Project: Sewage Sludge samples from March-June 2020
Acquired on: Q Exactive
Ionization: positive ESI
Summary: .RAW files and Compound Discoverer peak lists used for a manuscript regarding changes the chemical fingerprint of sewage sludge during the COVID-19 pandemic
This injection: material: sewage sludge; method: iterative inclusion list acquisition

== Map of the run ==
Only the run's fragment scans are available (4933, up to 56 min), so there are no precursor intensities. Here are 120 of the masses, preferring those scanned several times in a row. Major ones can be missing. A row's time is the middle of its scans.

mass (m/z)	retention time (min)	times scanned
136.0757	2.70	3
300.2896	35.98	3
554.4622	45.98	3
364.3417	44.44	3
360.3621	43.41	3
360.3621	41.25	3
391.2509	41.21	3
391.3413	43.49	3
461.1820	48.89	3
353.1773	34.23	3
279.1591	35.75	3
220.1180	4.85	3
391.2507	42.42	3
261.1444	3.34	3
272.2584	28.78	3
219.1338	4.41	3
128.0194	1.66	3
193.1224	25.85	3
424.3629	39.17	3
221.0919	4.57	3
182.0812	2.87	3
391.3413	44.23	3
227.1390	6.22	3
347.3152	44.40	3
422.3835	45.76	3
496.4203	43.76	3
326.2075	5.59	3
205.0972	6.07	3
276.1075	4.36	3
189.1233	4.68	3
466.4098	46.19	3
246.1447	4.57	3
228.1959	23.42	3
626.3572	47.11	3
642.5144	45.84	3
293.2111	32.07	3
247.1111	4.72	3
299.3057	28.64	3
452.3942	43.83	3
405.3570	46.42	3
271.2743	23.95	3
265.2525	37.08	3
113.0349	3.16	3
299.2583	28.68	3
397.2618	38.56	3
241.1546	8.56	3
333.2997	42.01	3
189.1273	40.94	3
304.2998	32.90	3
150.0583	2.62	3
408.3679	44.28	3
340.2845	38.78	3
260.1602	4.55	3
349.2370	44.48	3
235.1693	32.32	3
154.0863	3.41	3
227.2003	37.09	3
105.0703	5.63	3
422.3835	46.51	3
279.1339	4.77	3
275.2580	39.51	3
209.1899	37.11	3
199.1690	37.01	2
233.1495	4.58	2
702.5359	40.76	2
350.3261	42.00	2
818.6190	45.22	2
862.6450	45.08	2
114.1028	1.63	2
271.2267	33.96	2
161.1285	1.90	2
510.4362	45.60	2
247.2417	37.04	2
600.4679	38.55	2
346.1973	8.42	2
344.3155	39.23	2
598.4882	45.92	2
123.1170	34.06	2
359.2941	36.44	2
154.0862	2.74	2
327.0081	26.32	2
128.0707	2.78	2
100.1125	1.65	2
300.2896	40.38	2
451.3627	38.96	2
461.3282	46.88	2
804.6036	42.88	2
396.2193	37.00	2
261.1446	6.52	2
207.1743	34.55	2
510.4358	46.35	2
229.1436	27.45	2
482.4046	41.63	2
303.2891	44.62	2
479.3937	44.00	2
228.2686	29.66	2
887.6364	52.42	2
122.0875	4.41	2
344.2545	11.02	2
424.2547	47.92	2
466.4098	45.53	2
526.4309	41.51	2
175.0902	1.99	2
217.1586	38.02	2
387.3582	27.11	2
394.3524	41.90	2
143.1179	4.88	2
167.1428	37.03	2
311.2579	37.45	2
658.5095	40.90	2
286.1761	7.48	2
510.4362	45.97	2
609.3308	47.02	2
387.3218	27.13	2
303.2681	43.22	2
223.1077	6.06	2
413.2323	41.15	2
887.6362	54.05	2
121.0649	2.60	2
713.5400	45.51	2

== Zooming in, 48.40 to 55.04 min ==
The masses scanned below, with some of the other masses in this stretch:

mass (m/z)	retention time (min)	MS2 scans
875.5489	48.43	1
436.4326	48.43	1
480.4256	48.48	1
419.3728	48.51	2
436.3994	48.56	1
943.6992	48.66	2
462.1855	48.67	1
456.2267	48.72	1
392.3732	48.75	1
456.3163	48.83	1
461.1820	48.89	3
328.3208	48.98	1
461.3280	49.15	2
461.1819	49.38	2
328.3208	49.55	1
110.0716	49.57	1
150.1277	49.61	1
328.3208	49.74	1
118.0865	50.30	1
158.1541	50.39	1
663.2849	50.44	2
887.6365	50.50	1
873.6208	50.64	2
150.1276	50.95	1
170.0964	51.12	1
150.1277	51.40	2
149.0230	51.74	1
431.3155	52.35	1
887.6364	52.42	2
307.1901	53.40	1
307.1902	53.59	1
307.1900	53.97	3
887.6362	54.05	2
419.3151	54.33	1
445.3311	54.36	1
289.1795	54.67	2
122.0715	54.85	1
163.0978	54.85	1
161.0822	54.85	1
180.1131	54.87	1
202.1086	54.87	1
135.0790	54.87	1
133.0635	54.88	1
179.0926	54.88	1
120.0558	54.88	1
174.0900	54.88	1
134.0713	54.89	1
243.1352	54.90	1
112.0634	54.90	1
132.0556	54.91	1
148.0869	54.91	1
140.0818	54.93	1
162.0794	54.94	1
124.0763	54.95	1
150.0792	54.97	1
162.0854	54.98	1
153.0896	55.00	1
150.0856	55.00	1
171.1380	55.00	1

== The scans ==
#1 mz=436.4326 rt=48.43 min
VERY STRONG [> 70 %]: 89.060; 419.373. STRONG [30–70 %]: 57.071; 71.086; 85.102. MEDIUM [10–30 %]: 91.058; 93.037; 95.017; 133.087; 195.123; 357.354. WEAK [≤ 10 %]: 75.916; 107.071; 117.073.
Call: Low-mass fragments fit 133.087 C6H13O3+, 107.071 C4H11O3+, 89.060 C4H9O2+, 85.102 C6H13+. Often a marker: 133.087 (polyethylene glycol unit), 89.060 (polyethylene glycol unit); isomers are possible. No formula scored well. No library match.

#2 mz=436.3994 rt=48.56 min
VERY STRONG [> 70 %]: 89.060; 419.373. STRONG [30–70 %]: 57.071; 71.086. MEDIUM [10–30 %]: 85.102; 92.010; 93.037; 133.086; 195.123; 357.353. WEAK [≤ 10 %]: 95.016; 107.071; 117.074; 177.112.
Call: The ion is C24H54NO5+. Confidence 0.96.
Peak formulas, by exact mass: 57.071 C4H9+; 71.086 C5H11+; 85.102 C6H13+; 107.071 C4H11O3+; 195.123 C8H19O5+

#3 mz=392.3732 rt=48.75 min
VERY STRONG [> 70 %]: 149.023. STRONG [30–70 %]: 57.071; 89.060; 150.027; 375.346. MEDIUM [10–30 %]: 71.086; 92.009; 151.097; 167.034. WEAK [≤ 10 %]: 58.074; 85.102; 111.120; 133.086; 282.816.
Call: Ion C22H50NO4+, likely [M+NH4]+ of C22H46O4; structure open.

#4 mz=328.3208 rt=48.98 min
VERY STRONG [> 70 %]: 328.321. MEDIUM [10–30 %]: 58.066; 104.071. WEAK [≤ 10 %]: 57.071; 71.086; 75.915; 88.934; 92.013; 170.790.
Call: Likely carboxymethyl-hexadecyl-dimethylazanium, CCCCCCCCCCCCCCCC[N+](C)(C)CC(=O)[O-] or a close isomer (C20H41NO2, [M+H]+). Confidence 0.80.
Peak formulas, by exact mass: 57.071 C4H9+; 58.066 C3H8N+; 71.086 C5H11+; 104.071 C4H10NO2+; 328.321 precursor

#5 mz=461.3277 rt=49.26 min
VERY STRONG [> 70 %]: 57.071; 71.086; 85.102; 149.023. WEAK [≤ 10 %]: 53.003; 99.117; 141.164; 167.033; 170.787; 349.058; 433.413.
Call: Low-mass fragments fit 99.117 C7H15+, 85.102 C6H13+. No formula scored well. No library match.

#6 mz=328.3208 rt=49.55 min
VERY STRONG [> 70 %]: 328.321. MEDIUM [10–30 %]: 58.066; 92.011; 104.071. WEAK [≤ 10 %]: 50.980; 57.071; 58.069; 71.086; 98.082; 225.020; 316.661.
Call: The ion is C20H42NO2+. A better scan would help confirm this. Confidence 0.97.
Structure candidates for C20H41NO2 [M+H]+, most likely first: 8% 2-[[(2R)-hexadecan-2-yl]amino]butanoic acid, CCCCCCCCCCCCCCC(C)NC(CC)C(=O)O; 3% N,N-Dimethylsphingosine, CCCCCCCCCCCCCC=CC(O)C(CO)N(C)C; 89% none of these
Peak formulas, by exact mass: 57.071 C4H9+; 58.066 C3H8N+; 71.086 C5H11+; 104.071 C4H10NO2+; 328.321 precursor

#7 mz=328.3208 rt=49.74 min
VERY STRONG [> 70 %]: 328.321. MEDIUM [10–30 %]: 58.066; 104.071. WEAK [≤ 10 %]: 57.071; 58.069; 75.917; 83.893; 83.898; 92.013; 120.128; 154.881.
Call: The ion is C20H42NO2+. Confidence 0.99. Likely class: Carboxylic acids and derivatives.
Structure candidates for C20H41NO2 [M+H]+, most likely first: 9% 2-[[(2R)-hexadecan-2-yl]amino]butanoic acid, CCCCCCCCCCCCCCC(C)NC(CC)C(=O)O; 4% N,N-Dimethylsphingosine, CCCCCCCCCCCCCC=CC(O)C(CO)N(C)C; 87% none of these
Peak formulas, by exact mass: 57.071 C4H9+; 58.066 C3H8N+; 104.071 C4H10NO2+; 328.321 precursor

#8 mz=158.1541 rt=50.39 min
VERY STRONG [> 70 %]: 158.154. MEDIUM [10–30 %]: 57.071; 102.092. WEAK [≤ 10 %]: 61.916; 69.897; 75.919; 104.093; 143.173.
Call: Ion C9H20NO+, likely [M+H]+ of C9H19NO; structure open.

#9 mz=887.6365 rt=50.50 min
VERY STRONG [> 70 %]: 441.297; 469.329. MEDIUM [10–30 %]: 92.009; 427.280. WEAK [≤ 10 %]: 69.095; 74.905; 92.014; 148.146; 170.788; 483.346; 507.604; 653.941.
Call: The ion is C54H88NaO8+. This ion alone may not settle the call.

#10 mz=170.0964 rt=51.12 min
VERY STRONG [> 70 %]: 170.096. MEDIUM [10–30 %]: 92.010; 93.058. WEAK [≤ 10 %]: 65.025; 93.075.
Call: Ion formula probably C12H12N+.

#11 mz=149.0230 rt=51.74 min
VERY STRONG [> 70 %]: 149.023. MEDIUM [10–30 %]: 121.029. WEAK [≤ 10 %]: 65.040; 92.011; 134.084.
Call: The ion is C8H5O3+. Possibly formed in the source. Confidence 0.92.
Peak formulas, by exact mass: 65.040 C5H5+ (C3O3 lost); 121.029 C7H5O2+ (CO lost); 149.023 precursor

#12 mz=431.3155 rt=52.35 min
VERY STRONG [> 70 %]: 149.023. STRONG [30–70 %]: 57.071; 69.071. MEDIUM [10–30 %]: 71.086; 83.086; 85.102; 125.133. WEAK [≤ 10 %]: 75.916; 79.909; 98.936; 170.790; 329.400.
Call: Ion C27H43O4+, likely [M+H]+ of C27H42O4; structure open. Confidence 0.85. Likely class: Benzene and substituted derivatives.
Structure candidates for C27H42O4 [M+H]+, most likely first: 15% CCCCCC=CCCOC(=O)c1ccccc1C(=O)OCCCCCCCCCC (in silico); 5% 2-O-pent-4-enyl 1-O-tetradecyl benzene-1,2-dicarboxylate, C=CCCCOC(=O)c1ccccc1C(=O)OCCCCCCCCCCCCCC; 5% C=C(C)CCOC(=O)c1ccccc1C(=O)OCCCCCCCCCCCCCC; 75% none of these
Peak formulas, by exact mass: 57.071 C4H9+; 69.071 C5H9+; 71.086 C5H11+; 83.086 C6H11+; 85.102 C6H13+; 125.133 C9H17+; 149.023 C8H5O3+

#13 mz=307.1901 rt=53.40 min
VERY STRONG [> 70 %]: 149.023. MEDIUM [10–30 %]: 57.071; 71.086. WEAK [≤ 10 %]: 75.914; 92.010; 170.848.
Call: Ion C18H27O4+, likely [M+H]+ of C18H26O4; structure open. Confidence 0.98.
Peak formulas, by exact mass: 57.071 C4H9+; 71.086 C5H11+; 149.023 C8H5O3+

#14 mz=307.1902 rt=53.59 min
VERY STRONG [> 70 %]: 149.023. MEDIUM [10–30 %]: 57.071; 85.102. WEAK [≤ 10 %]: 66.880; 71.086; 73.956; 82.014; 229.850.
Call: Ion C18H27O4+, likely [M+H]+ of C18H26O4; structure open. Confidence 0.98. Likely class: Benzene and substituted derivatives.
Peak formulas, by exact mass: 57.071 C4H9+; 71.086 C5H11+; 85.102 C6H13+; 149.023 C8H5O3+

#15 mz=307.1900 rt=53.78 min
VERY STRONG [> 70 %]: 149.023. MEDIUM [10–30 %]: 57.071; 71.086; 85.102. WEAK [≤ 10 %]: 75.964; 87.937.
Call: Ion C18H27O4+, likely [M+H]+ of C18H26O4; structure open. Confidence 0.99.
Peak formulas, by exact mass: 57.071 C4H9+; 71.086 C5H11+; 85.102 C6H13+; 149.023 C8H5O3+

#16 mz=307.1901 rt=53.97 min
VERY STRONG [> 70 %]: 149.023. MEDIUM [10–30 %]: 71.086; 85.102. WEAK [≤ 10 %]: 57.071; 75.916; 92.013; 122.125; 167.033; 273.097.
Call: Ion C18H27O4+, likely [M+H]+ of C18H26O4; structure open. Confidence 0.99.
Peak formulas, by exact mass: 57.071 C4H9+; 71.086 C5H11+; 85.102 C6H13+; 149.023 C8H5O3+

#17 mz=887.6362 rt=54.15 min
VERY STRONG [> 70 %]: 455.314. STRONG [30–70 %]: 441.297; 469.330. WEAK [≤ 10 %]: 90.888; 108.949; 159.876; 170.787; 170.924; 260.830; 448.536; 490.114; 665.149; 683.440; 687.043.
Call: [2M+Na]+ of C27H44O4; a weak lead is 2-O-(8-methylnonyl) 1-O-nonyl benzene-1,2-dicarboxylate, CCCCCCCCCOC(=O)c1ccccc1C(=O)OCCCCCCCC(C)C or something close to it. This ion alone may not settle the call. Confidence 0.52.
Peak formulas, by exact mass: 455.314 C27H44NaO4+; 469.330 C28H46NaO4+

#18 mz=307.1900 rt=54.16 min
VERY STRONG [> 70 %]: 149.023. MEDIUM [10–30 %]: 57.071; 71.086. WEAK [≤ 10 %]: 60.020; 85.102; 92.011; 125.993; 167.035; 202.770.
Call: Ion C18H27O4+, likely [M+H]+ of C18H26O4; structure open. Confidence 0.99.
Peak formulas, by exact mass: 57.071 C4H9+; 71.086 C5H11+; 85.102 C6H13+; 149.023 C8H5O3+

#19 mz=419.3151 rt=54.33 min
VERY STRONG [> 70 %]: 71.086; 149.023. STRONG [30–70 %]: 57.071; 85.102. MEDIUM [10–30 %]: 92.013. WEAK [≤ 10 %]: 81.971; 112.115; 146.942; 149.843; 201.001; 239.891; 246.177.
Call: Low-mass fragments fit 149.023 C8H5O3+, 85.102 C6H13+. Often a marker: 149.023 (phthalate); isomers are possible. No formula scored well. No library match.

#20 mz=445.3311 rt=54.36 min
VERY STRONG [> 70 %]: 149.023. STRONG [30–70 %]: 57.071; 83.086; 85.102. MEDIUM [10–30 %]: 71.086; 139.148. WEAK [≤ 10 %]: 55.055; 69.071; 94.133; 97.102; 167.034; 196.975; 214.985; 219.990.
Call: Ion C28H45O4+, likely [M+H]+ of C28H44O4; structure open. Confidence 0.86.
Peak formulas, by exact mass: 55.055 C4H7+; 57.071 C4H9+; 69.071 C5H9+; 71.086 C5H11+; 83.086 C6H11+; 85.102 C6H13+; 97.102 C7H13+; 139.148 C10H19+; 149.023 C8H5O3+

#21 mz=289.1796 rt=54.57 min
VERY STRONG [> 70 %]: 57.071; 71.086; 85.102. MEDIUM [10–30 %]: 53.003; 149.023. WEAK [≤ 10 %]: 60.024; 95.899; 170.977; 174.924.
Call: The ion is C18H25O3+. This ion alone may not settle the call. Confidence 0.96.
Peak formulas, by exact mass: 53.003 C3HO+; 57.071 C4H9+; 71.086 C5H11+; 85.102 C6H13+; 149.023 C8H5O3+

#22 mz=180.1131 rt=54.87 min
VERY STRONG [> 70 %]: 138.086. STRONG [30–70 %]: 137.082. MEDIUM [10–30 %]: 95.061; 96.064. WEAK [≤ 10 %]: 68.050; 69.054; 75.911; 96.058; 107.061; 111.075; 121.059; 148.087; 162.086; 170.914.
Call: Low-mass fragments fit 137.082 C6H9N4+, 95.061 C5H7N2+. No formula scored well. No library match.

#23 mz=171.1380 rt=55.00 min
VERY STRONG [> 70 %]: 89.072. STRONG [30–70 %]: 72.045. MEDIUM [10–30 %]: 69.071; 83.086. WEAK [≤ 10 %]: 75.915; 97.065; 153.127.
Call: Ion C10H19O2+, likely [M+H]+ of C10H18O2; structure open.

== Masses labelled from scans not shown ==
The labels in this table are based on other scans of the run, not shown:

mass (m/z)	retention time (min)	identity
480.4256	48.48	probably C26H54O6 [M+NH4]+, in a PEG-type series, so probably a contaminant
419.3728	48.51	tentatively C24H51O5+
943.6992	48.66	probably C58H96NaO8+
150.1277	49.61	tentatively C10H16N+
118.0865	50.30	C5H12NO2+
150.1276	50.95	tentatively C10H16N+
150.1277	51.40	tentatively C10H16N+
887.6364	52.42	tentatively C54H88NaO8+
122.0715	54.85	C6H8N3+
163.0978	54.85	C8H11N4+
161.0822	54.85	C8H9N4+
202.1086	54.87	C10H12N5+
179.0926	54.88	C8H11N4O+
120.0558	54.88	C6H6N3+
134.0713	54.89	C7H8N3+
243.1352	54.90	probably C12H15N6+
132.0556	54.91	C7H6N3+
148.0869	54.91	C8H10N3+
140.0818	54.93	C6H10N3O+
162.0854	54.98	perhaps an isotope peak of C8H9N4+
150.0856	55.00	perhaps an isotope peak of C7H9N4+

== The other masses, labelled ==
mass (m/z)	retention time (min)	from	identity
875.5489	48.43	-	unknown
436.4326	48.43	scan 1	unknown
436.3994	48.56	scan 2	C24H54NO5+, in a PEG-type series, so probably a contaminant
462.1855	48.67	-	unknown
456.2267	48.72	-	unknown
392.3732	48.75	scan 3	probably C22H46O4 [M+NH4]+, in a PEG-type series, so probably a contaminant
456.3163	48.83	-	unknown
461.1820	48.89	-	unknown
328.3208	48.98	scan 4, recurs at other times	likely carboxymethyl-hexadecyl-dimethylazanium or an isomer, C20H41NO2 [M+H]+, usually a lab contaminant (perhaps background, or a peak's tail)
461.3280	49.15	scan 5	unknown
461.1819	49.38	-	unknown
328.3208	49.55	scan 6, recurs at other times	probably C20H42NO2+ (perhaps background, or a peak's tail)
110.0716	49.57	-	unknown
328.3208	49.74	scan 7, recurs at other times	C20H42NO2+ (perhaps background, or a peak's tail)
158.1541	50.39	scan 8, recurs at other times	probably C9H19NO [M+H]+ (perhaps background, or a peak's tail)
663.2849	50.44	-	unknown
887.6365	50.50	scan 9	probably C54H88NaO8+
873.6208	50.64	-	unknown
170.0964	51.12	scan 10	tentatively C12H12N+
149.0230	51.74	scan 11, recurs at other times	C8H5O3+ (perhaps background, or a peak's tail)
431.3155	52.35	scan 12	probably C27H42O4 [M+H]+
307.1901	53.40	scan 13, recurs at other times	probably C18H26O4 [M+H]+ (perhaps background, or a peak's tail)
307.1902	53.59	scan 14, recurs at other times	probably C18H26O4 [M+H]+ (perhaps background, or a peak's tail)
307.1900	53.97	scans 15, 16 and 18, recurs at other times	probably C18H26O4 [M+H]+ (perhaps background, or a peak's tail)
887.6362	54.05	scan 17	tentatively 2-O-(8-methylnonyl) 1-O-nonyl benzene-1,2-dicarboxylate or an isomer, C27H44O4 [2M+Na]+, usually a lab contaminant
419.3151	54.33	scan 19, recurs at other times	unknown (perhaps background, or a peak's tail)
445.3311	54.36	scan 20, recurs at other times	probably C28H44O4 [M+H]+ (perhaps background, or a peak's tail)
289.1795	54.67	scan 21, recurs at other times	probably C18H25O3+ (perhaps background, or a peak's tail)
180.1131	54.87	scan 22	unknown
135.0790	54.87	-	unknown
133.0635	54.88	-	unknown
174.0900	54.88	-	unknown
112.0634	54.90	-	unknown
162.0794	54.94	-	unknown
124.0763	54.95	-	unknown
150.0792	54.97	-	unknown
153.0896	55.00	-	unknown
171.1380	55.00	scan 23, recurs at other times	probably C10H18O2 [M+H]+ (perhaps background, or a peak's tail)